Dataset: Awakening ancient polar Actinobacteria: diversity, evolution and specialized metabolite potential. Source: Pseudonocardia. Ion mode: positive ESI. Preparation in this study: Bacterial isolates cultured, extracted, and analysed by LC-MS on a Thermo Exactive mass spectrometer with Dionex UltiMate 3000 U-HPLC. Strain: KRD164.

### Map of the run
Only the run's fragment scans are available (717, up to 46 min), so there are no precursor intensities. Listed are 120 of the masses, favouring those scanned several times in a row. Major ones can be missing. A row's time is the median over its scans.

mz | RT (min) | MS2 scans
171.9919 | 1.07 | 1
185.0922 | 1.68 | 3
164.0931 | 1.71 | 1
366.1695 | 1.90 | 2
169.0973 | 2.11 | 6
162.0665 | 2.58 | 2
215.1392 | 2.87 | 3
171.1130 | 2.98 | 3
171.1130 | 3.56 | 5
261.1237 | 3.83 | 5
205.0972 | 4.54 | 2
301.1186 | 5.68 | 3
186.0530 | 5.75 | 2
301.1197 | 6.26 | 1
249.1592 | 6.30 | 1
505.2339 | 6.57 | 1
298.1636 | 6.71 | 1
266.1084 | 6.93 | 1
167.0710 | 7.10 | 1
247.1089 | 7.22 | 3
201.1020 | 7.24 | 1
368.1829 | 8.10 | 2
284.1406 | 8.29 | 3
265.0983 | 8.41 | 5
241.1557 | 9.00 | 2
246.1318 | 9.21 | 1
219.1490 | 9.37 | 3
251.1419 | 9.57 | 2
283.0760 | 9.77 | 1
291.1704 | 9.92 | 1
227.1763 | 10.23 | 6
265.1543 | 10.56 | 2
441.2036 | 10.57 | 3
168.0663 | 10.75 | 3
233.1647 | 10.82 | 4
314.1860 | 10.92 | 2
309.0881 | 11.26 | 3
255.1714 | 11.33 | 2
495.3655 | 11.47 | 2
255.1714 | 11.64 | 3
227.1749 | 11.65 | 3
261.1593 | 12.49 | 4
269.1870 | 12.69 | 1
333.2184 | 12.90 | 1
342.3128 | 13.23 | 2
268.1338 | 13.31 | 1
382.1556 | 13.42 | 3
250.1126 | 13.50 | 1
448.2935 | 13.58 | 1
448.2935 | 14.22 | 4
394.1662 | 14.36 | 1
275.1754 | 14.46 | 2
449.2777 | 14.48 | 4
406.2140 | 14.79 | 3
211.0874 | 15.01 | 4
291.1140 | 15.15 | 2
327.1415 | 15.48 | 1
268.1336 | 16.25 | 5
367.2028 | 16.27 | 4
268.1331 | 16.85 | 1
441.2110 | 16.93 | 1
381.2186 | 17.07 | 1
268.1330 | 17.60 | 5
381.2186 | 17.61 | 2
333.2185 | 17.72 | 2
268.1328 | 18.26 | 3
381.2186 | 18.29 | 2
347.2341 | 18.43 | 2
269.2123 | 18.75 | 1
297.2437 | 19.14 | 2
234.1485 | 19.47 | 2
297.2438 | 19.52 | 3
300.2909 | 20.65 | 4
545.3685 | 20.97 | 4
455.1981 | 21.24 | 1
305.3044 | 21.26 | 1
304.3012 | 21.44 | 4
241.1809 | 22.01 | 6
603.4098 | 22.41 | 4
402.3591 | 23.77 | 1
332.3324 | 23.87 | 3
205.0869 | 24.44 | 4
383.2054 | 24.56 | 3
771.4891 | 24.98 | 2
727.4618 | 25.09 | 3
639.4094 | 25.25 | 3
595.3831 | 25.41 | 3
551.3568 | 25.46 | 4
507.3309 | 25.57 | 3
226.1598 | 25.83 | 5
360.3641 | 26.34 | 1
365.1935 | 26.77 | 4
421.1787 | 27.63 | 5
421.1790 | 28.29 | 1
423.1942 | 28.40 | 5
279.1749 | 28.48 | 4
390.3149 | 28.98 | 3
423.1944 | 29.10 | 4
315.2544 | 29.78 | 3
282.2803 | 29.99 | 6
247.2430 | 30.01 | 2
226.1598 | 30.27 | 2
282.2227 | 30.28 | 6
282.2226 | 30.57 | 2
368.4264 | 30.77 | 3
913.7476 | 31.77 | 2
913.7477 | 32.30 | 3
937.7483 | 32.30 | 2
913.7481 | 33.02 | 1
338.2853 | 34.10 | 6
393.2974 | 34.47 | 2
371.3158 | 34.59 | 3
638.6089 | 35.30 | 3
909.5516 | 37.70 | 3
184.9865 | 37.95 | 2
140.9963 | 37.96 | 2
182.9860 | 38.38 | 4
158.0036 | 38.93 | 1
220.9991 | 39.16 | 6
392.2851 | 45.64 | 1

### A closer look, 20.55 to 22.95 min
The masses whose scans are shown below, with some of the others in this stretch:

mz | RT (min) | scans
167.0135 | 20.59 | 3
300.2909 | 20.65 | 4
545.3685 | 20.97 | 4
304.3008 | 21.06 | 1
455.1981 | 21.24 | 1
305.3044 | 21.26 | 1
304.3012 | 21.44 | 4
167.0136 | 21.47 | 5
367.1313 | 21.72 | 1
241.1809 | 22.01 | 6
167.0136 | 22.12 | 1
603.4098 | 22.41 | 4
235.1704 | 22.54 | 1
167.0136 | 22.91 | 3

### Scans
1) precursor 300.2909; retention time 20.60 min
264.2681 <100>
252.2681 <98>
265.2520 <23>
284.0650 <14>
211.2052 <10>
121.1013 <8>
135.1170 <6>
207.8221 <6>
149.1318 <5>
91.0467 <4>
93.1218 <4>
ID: Fragments: 264.2681 C18H34N+, 252.2681 C17H34N+, 211.2052 C14H27O+, 135.1170 C10H15+, 121.1013 C9H13+. Likely formula C18H37NO2 ([M+H]+, ion C18H38NO2+). (p = 0.97)

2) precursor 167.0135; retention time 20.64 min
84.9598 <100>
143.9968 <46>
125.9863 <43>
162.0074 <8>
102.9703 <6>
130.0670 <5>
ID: Likely inorganic or metal-containing ion. (p = 0.80)

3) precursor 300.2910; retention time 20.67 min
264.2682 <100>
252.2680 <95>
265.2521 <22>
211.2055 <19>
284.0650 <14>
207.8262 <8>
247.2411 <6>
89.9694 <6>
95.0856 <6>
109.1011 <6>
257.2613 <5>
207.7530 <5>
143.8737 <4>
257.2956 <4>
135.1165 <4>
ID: Peaks explained: 265.2521 C18H33O+, 264.2682 C18H34N+, 211.2055 C14H27O+. Likely formula C18H37NO2 ([M+H]+, ion C18H38NO2+). (p = 0.98)

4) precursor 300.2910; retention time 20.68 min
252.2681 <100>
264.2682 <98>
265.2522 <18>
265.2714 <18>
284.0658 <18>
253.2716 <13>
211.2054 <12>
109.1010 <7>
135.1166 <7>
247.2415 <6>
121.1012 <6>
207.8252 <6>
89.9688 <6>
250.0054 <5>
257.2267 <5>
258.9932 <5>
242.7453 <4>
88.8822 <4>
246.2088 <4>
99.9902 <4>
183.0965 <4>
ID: Assigned ions: 264.2682 C18H34N+, 252.2681 C17H34N+. Likely formula C18H37NO2 ([M+H]+, ion C18H38NO2+). (p = 0.97)

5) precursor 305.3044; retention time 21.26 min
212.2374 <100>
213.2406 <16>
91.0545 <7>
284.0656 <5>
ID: Ion formula C21H38N+; adduct and structure open. What was isolated is the M+1 isotope of that ion. (p = 0.94)

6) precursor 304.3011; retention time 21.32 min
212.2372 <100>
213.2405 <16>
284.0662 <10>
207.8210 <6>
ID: Ion formula C21H38N+; adduct and structure open. (p = 0.95) Class: Benzene and substituted derivatives. A better scan would help confirm this.

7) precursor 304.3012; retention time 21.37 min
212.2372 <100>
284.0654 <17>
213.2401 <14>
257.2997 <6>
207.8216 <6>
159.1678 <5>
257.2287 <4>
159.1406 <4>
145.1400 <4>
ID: Ion formula C21H38N+; adduct and structure open. (p = 0.97)

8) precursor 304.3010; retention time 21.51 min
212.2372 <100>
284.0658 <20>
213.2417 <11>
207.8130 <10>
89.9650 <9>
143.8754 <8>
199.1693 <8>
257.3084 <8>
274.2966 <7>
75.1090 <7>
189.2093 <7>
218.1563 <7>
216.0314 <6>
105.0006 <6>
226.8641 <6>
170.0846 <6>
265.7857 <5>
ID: Ion formula C21H38N+; adduct and structure open. (p = 0.98)

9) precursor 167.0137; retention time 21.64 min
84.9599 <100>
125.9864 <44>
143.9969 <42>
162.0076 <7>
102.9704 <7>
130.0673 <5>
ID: Likely inorganic or metal-containing ion. (p = 0.80)

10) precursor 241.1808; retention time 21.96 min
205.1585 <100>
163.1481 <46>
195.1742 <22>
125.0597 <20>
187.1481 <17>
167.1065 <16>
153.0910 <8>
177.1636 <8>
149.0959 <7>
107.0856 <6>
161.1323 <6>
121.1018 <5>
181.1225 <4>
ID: Fragment formulas: 205.1585 C14H21O+, 195.1742 C13H23O+, 163.1481 C12H19+. Ion formula C14H25O3+; adduct and structure open. (p = 1.00)

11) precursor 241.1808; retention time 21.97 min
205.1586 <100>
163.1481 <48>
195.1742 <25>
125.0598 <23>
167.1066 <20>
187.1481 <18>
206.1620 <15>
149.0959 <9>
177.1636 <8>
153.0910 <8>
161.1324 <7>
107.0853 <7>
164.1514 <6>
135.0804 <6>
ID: Ion formula C14H25O3+; adduct and structure open. (p = 1.00)

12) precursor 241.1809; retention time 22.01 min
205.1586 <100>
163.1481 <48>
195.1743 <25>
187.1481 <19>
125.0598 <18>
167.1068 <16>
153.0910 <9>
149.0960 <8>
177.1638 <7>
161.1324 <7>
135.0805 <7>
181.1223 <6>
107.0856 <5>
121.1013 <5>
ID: Ion formula C14H25O3+; adduct and structure open. (p = 1.00)

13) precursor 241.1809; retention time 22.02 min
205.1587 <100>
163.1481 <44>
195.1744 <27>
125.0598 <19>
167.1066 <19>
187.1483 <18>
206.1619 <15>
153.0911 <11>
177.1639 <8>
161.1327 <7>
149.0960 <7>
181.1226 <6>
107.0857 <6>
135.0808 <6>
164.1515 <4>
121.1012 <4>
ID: Ion formula C14H25O3+; adduct and structure open. (p = 1.00)

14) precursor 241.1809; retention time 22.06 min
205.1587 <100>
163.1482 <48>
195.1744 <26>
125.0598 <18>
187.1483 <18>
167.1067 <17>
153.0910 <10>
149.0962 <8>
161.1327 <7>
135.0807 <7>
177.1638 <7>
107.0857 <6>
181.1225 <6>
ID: Ion formula C14H25O3+; adduct and structure open. (p = 1.00)

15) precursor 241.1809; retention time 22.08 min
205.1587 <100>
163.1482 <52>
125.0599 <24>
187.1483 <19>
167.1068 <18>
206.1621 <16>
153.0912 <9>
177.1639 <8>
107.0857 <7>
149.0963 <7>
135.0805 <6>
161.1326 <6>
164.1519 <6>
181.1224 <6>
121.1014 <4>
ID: Likely formula C14H24O3 ([M+H]+, ion C14H25O3+). (p = 0.95).
Structure candidates for C14H24O3 [M+H]+, most likely first:
  0.05 4-octyl-3a,4,6,6a-tetrahydro-3H-furo[2,3-c]furan-2-one, CCCCCCCCC1OCC2OC(=O)CC12
  0.04 3-oxo-2-pentyl-cyclopentanebutanoic acid, CCCCCC1C(=O)CCC1CCCC(=O)O
  0.03 4-hydroxy-6-[(E)-non-1-enyl]oxan-2-one, CCCCCCCC=CC1CC(O)CC(=O)O1
  0.88 none of these

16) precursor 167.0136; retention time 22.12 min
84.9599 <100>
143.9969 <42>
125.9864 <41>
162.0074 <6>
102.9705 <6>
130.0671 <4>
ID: Likely inorganic or metal-containing ion. (p = 0.80)

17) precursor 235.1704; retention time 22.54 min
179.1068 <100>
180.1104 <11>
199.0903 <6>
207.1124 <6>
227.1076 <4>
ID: Ion formula C15H23O2+; adduct and structure open. (p = 0.90)

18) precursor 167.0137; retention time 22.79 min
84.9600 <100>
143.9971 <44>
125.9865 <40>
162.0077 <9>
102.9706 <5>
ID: Likely inorganic or metal-containing ion. (p = 0.80)

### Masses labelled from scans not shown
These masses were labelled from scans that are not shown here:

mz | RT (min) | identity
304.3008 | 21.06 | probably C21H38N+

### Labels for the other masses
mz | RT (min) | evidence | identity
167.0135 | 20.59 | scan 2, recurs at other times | probably an inorganic or metal-containing ion (perhaps background, or a peak's tail)
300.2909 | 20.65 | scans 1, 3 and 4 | probably C18H37NO2 [M+H]+
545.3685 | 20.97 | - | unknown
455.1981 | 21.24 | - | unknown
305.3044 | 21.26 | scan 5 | perhaps an isotope peak of C21H38N+
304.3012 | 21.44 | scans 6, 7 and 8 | probably C21H38N+
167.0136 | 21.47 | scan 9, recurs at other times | probably an inorganic or metal-containing ion (perhaps background, or a peak's tail)
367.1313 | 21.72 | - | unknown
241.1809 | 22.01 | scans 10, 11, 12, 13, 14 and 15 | probably C14H24O3 [M+H]+
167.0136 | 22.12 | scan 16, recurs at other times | probably an inorganic or metal-containing ion (perhaps background, or a peak's tail)
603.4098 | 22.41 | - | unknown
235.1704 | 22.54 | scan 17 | C15H23O2+
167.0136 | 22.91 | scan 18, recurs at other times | probably an inorganic or metal-containing ion (perhaps background, or a peak's tail)